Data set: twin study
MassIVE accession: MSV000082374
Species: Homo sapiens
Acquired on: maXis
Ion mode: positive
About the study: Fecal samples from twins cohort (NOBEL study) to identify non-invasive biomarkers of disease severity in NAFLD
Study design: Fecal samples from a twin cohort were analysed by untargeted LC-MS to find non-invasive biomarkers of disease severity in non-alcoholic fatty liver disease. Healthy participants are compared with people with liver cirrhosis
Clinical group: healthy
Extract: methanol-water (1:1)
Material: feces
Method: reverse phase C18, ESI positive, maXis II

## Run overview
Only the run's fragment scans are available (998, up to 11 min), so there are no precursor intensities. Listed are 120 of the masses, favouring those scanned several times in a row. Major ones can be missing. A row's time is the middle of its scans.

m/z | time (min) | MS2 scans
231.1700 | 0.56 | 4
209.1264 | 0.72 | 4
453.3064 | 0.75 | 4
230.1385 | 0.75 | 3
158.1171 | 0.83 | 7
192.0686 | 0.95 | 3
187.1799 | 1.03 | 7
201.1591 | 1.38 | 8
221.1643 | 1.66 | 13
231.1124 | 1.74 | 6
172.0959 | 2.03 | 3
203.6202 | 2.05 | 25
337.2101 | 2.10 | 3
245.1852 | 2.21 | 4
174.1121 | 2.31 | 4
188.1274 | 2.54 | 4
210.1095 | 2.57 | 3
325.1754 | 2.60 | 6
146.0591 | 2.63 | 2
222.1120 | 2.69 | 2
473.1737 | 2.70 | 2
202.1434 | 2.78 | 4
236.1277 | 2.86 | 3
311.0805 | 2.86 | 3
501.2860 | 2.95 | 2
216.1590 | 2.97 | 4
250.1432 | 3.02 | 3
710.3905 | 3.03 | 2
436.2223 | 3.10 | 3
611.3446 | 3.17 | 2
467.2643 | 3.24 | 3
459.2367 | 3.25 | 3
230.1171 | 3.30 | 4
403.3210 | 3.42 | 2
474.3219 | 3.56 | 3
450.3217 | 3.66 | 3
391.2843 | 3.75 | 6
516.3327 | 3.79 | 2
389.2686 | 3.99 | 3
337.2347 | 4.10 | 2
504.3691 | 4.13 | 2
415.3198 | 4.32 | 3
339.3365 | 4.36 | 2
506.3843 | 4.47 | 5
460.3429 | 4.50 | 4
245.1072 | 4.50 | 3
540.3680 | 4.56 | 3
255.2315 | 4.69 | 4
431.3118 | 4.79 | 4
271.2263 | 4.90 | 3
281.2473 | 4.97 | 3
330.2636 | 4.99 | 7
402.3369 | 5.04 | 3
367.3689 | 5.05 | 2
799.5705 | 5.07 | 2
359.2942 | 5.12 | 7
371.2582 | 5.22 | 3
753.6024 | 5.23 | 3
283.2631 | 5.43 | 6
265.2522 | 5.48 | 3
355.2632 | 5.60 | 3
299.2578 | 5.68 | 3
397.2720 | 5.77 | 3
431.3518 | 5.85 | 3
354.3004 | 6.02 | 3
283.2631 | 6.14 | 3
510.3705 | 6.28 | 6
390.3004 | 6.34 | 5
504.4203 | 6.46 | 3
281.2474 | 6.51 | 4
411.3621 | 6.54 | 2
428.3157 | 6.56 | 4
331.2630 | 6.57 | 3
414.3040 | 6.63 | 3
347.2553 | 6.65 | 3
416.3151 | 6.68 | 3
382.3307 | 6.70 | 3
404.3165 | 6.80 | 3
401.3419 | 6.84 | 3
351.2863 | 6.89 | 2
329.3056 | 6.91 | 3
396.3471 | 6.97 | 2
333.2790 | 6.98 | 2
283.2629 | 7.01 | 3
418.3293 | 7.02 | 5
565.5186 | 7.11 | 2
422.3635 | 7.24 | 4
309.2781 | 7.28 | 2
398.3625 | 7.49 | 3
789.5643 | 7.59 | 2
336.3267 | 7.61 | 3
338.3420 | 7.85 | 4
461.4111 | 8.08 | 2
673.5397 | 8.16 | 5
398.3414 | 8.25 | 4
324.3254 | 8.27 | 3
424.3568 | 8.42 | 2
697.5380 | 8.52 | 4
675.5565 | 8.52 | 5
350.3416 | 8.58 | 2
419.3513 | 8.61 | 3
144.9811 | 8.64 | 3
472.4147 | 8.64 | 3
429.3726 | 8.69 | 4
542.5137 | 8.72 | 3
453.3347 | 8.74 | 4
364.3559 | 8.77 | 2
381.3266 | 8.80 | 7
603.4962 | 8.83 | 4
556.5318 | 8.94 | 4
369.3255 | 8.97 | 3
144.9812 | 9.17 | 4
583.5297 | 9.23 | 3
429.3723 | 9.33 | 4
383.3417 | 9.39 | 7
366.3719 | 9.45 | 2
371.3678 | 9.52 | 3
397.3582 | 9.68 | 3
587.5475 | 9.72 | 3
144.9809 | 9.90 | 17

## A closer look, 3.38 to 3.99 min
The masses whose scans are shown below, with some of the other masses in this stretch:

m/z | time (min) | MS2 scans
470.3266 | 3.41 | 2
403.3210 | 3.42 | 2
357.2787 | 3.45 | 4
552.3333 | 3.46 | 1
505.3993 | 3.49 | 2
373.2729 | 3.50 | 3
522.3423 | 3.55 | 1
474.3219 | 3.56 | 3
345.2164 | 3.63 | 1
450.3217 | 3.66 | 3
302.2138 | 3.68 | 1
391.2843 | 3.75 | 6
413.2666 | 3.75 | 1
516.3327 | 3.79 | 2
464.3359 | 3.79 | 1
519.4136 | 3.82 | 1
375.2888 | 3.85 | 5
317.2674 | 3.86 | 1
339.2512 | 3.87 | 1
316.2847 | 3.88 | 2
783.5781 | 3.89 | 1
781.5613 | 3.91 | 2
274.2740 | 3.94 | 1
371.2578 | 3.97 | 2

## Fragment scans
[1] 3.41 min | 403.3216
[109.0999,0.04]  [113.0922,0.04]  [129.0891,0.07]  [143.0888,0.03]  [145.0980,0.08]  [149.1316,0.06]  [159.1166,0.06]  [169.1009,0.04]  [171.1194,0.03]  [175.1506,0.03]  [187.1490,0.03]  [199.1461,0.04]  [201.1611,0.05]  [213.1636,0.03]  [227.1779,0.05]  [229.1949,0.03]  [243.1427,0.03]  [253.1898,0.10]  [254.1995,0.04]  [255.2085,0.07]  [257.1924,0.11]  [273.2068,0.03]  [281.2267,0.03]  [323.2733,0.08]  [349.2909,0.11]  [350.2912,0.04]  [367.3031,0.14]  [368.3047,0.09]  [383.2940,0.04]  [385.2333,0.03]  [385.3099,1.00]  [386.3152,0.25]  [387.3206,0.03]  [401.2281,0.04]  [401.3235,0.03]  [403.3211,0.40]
Tentatively CC(CCC(O)CCO)C1CCC2C3C(O)CC4CC(O)CCC4(C)C3CC(O)C12C or a related isomer (C26H46O5, [M+H-2H2O]+).
Assigned peaks:
  403.3211 = C26H43O3+ precursor
  385.3099 = C26H41O2+
  323.2733 = C24H35+
  255.2085 = C19H27+
  227.1779 = C17H23+
  199.1461 = C15H19+
  169.1009 = C13H13+
  159.1166 = C12H15+
  149.1316 = C11H17+
  109.0999 = C8H13+

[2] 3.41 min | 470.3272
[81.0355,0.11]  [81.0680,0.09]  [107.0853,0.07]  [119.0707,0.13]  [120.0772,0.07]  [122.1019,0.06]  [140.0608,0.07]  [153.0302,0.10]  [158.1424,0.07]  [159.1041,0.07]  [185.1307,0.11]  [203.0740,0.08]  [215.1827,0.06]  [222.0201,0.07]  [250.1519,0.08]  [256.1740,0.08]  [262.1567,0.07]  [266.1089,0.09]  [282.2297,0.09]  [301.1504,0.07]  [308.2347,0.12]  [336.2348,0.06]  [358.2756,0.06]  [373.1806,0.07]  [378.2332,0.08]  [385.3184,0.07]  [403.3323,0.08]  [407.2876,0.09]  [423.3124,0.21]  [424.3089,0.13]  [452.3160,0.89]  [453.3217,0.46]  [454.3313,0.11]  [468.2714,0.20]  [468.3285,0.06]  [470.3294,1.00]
Neutral losses: H2O to 452.3160. By mass alone: 107.0853 C8H11+.

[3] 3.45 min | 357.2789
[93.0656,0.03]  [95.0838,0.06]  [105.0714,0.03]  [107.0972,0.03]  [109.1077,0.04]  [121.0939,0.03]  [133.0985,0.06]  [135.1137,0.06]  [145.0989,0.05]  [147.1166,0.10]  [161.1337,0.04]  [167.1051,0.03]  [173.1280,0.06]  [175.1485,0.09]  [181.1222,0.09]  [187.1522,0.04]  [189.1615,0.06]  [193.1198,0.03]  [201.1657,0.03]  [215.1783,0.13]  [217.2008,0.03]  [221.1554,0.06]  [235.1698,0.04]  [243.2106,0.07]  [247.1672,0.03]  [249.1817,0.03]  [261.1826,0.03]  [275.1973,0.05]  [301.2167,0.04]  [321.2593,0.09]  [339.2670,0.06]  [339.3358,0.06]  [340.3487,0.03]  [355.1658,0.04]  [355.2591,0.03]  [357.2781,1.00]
Ion formula C24H37O2+; adduct and structure open.

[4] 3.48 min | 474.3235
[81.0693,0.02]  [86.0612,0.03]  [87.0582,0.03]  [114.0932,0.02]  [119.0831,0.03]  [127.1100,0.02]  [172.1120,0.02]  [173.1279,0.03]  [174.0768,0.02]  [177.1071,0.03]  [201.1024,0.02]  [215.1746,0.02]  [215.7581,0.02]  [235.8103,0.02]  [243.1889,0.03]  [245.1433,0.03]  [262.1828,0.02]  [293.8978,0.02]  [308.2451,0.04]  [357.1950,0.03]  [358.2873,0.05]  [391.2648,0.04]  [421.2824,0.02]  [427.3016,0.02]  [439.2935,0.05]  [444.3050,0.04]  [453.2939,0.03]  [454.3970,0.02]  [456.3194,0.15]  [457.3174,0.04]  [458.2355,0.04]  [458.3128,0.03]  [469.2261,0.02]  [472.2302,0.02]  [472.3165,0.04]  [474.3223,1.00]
By mass alone: 172.1120 C12H14N+, 81.0693 C6H9+.

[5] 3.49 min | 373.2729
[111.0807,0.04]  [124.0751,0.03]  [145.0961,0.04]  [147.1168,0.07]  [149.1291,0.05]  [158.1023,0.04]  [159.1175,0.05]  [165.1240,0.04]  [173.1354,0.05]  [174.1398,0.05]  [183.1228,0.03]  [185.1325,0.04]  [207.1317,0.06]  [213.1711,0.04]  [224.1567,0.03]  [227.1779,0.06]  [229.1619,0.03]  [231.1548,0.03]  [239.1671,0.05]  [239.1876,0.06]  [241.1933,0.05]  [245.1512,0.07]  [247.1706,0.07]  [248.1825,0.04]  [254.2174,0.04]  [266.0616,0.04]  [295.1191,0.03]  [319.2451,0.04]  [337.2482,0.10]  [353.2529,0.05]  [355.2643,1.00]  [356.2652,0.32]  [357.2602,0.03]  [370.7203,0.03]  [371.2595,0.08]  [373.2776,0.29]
Ion C24H37O3+, likely [M+H]+ of C24H36O3; structure open.

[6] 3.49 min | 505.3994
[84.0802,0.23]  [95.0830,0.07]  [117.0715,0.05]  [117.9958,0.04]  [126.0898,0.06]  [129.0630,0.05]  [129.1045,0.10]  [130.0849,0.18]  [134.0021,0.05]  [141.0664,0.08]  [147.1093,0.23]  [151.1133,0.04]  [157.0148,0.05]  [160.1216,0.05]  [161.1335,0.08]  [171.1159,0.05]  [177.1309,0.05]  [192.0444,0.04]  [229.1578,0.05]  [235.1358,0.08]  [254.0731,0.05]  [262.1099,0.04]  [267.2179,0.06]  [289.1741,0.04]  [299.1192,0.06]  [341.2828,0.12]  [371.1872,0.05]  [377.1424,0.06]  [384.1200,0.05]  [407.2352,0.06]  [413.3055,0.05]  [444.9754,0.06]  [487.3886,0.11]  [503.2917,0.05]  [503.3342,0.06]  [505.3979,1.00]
Ion formula probably C30H53N2O4+.

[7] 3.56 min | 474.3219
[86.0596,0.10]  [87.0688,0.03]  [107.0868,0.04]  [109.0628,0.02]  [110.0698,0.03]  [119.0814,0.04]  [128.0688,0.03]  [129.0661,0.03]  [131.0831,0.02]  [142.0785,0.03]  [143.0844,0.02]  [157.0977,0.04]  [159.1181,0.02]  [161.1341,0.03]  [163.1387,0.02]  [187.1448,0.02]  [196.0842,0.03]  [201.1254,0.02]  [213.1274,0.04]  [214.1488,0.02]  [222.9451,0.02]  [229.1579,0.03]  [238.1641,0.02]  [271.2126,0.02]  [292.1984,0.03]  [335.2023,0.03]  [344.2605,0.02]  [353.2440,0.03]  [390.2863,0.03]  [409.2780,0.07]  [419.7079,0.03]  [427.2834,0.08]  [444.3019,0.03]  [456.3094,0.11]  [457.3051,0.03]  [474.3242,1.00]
Neutral losses: H2O to 456.3094. By mass alone: 143.0844 C11H11+, 110.0698 C5H8N3+, 86.0596 C4H8NO+. Often a marker: 110.0698 (histidine immonium); isomers are possible.

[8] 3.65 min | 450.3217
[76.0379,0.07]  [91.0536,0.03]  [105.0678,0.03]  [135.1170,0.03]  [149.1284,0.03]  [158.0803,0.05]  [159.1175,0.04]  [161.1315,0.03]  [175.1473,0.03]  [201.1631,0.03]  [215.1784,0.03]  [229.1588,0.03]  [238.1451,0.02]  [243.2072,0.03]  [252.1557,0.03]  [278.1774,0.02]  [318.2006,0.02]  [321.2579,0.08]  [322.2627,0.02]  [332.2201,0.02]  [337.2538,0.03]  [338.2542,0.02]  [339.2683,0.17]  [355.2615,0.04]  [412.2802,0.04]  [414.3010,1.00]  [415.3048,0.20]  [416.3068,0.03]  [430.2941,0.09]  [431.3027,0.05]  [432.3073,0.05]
Ion formula C26H44NO5+; adduct and structure open.

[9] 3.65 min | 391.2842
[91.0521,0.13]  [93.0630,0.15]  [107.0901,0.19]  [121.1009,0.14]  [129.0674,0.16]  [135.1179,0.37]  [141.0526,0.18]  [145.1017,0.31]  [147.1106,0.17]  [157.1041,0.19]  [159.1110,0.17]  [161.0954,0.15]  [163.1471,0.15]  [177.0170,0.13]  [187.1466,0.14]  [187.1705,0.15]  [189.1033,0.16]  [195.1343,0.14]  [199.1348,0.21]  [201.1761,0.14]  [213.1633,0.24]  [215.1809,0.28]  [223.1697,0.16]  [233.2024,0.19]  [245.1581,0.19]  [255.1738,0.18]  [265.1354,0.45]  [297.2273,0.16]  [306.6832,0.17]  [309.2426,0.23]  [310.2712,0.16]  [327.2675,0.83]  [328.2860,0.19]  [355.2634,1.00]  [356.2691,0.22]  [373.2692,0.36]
Ion formula C24H39O4+; adduct and structure open.

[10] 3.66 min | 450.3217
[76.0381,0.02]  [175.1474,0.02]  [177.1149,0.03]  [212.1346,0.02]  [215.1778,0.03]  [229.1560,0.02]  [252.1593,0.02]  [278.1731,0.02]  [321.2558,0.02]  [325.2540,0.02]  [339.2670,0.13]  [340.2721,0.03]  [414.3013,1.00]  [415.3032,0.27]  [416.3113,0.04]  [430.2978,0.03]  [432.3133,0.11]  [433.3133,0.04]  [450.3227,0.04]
Ion formula C26H44NO5+; adduct and structure open. This scan alone may not settle the call.

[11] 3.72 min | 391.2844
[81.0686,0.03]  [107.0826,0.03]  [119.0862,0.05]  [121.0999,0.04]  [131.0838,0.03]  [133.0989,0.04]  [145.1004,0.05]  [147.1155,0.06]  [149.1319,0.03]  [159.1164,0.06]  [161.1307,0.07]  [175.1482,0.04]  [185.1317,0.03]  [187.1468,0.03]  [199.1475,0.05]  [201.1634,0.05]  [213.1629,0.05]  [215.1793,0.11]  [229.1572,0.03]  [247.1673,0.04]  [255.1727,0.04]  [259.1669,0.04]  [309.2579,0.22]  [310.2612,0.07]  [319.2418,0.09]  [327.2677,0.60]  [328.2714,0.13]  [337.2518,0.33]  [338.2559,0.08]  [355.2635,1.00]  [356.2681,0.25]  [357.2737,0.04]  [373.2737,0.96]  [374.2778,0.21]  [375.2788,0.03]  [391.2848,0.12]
Tentatively 12-Ketolithocholic acid, CC(CCC(=O)O)C1CCC2C3CCC4CC(O)CCC4(C)C3CC(=O)C12C (C24H38O4, [M+H]+).
Assigned peaks:
  391.2848 = C24H39O4+ precursor
  373.2737 = C24H37O3+
  355.2635 = C24H35O2+
  337.2518 = C24H33O+
  327.2677 = C23H35O+
  319.2418 = C24H31+
  309.2579 = C23H33+
  215.1793 = C16H23+
  213.1629 = C16H21+
  201.1634 = C15H21+
  199.1475 = C15H19+
  161.1307 = C12H17+
  159.1164 = C12H15+
  147.1155 = C11H15+
  145.1004 = C11H13+
Chance of each structure for C24H38O4 [M+H]+:
  59% 12-Ketolithocholic acid, CC(CCC(=O)O)C1CCC2C3CCC4CC(O)CCC4(C)C3CC(=O)C12C
  7% CC(CCC(=O)O)C1CCC2C3CCC4CCCCC4(C)C3C(=O)C(O)C12C
  4% 3beta-Hydroxy-11-oxo-5beta-cholan-24-oic Acid, CC(CCC(=O)O)C1CCC2C3CCC4CC(O)CCC4(C)C3C(=O)CC12C
  4% 3a,7k-chenodeoxy-cholic-acid, CC(CCC(=O)O)C1CCC2C3C(=O)CC4CC(O)CCC4(C)C3CCC12C
  4% 7beta-Hydroxy-12-oxo-5beta-cholan-24-oic Acid, CC(CCC(=O)O)C1CCC2C3C(O)CC4CCCCC4(C)C3CC(=O)C12C
  22% something else

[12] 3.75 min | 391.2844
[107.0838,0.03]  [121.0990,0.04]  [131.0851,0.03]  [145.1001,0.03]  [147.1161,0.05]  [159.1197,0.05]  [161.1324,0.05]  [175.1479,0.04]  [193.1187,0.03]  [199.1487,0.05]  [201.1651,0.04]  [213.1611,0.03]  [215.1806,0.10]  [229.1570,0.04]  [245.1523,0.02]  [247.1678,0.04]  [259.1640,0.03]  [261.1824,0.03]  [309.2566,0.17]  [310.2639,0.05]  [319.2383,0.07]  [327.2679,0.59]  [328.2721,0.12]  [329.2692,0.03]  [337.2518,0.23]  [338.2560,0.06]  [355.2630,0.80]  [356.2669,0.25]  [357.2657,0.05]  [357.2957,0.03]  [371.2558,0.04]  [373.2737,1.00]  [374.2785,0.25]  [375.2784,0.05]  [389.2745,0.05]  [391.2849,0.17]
Tentative: 12-Ketolithocholic acid (C24H38O4, [M+H]+), CC(CCC(=O)O)C1CCC2C3CCC4CC(O)CCC4(C)C3CC(=O)C12C, or a close isomer. Alternative with the same formula: 3a,7k-chenodeoxy-cholic-acid (CC(CCC(=O)O)C1CCC2C3C(=O)CC4CC(O)CCC4(C)C3CCC12C).
Assigned peaks:
  391.2849 = C24H39O4+ precursor
  373.2737 = C24H37O3+
  355.2630 = C24H35O2+
  337.2518 = C24H33O+
  327.2679 = C23H35O+
  309.2566 = C23H33+
  261.1824 = C17H25O2+
  247.1678 = C16H23O2+
  245.1523 = C16H21O2+
  229.1570 = C16H21O+
  161.1324 = C12H17+
  145.1001 = C11H13+

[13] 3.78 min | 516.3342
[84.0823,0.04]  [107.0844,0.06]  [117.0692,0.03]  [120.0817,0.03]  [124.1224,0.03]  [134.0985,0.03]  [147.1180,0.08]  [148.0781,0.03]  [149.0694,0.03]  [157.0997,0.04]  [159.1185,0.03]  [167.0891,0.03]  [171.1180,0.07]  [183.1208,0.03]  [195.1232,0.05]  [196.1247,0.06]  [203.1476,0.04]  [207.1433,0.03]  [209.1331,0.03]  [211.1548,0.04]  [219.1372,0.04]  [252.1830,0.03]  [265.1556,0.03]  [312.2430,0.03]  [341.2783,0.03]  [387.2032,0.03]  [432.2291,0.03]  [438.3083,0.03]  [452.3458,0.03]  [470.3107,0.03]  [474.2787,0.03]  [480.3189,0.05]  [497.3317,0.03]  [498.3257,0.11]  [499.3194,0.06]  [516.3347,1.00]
By mass alone: 157.0997 C12H13+, 117.0692 C9H9+, 107.0844 C8H11+.

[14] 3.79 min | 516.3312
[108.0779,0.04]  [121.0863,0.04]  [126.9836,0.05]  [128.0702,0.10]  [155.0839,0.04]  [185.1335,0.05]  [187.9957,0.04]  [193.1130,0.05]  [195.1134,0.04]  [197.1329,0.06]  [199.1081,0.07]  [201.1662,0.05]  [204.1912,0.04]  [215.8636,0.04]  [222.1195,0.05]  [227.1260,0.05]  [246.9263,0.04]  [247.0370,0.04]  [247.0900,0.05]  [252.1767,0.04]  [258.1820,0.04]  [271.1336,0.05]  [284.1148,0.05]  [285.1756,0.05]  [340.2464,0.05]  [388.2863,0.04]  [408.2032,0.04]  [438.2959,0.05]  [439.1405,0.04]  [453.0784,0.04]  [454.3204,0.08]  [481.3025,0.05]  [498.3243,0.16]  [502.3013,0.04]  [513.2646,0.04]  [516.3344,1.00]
By mass alone: 155.0839 C12H11+, 128.0702 C6H10NO2+, 121.0863 C5H13O3+.

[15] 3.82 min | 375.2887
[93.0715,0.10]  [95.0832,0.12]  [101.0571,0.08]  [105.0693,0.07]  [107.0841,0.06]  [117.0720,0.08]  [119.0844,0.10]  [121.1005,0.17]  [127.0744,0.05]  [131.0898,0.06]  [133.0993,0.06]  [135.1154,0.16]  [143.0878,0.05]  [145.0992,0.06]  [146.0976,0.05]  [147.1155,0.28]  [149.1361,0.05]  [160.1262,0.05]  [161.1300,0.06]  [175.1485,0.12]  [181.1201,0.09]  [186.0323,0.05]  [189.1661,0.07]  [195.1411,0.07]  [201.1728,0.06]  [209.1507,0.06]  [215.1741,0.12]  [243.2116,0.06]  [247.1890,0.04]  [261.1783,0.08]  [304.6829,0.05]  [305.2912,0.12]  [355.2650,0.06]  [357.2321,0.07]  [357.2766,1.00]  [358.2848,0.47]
Ion formula C24H39O3+; adduct and structure open. Likely class: Steroids and steroid derivatives.
Assigned peaks:
  358.2848 = C24H38O2+•
  357.2766 = C24H37O2+
  147.1155 = C11H15+
  135.1154 = C10H15+
  127.0744 = C7H11O2+
  121.1005 = C9H13+
  119.0844 = C9H11+
  107.0841 = C8H11+
  105.0693 = C8H9+

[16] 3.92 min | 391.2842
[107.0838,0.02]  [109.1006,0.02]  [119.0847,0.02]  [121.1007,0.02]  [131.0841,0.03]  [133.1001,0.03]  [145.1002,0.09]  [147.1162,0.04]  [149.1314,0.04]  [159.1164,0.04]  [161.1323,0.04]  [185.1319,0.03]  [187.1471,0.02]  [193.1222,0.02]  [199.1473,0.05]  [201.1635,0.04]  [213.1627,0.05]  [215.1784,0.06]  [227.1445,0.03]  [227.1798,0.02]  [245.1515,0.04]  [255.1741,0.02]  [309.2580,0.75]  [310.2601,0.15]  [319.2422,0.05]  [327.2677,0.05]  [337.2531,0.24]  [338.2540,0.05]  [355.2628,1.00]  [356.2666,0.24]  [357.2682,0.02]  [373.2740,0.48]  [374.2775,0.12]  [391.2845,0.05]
Level 2: 12-Ketolithocholic acid | C24H38O4 | [M+H]+ | OC1CCC2(C)C(CCC3C2CC(=O)C2(C)C(C(C)CCC(=O)O)CCC32)C1.
Assigned peaks:
  391.2845 = C24H39O4+ precursor
  373.2740 = C24H37O3+
  355.2628 = C24H35O2+
  327.2677 = C23H35O+
  319.2422 = C24H31+
  309.2580 = C23H33+
  245.1515 = C16H21O2+
  215.1784 = C16H23+
  213.1627 = C16H21+
  201.1635 = C15H21+
  199.1473 = C15H19+
  193.1222 = C12H17O2+
  161.1323 = C12H17+
  149.1314 = C11H17+
  145.1002 = C11H13+

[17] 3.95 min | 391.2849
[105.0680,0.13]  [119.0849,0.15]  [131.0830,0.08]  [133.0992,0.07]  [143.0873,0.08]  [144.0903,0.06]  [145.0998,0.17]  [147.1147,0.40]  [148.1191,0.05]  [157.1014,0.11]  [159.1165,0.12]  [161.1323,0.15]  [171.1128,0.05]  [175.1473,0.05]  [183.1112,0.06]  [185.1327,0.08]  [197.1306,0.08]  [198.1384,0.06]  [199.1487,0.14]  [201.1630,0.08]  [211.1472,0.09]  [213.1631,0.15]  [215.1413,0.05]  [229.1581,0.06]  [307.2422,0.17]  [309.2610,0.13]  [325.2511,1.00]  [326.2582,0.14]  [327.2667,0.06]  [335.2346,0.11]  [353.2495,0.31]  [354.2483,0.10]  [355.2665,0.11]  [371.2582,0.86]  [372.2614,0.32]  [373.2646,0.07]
Likely 12-Ketolithocholic acid, CC(CCC(=O)O)C1CCC2C3CCC4CC(O)CCC4(C)C3CC(=O)C12C or a close isomer (C24H38O4, [M+H]+).

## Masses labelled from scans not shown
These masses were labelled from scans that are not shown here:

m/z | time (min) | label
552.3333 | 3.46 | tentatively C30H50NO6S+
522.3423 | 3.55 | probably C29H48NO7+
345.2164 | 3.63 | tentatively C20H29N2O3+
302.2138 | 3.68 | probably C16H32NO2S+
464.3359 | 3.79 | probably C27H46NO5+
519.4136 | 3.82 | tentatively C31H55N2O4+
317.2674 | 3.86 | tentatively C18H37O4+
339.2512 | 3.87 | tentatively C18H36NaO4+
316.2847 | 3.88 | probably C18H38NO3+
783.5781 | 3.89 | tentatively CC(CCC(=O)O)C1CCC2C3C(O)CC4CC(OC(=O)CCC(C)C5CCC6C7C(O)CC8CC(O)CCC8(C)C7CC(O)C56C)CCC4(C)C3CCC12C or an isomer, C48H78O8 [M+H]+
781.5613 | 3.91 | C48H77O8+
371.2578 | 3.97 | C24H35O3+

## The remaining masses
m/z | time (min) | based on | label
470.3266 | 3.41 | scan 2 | unassigned
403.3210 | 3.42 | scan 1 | tentatively CC(CCC(O)CCO)C1CCC2C3C(O)CC4CC(O)CCC4(C)C3CC(O)C12C or an isomer, C26H46O5 [M+H-2H2O]+
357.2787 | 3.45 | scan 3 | probably C24H37O2+
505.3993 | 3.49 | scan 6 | tentatively C30H53N2O4+
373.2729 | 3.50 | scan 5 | probably C24H36O3 [M+H]+
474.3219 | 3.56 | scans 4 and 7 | unassigned
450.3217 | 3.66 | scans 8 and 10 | probably C26H44NO5+
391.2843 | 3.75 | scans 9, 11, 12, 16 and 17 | putatively 12-Ketolithocholic acid, C24H38O4 [M+H]+
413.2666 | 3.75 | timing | probably [M+Na]+ of the molecule that gives 391.2843 (putatively 12-Ketolithocholic acid)
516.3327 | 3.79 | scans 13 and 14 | unassigned
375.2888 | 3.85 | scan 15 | C24H39O3+
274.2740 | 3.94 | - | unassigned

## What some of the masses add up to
- At 3.75 min, 2 masses probably come from one molecule, putatively 12-Ketolithocholic acid (C24H38O4): 391.2843 [M+H]+ and 413.2666 [M+Na]+.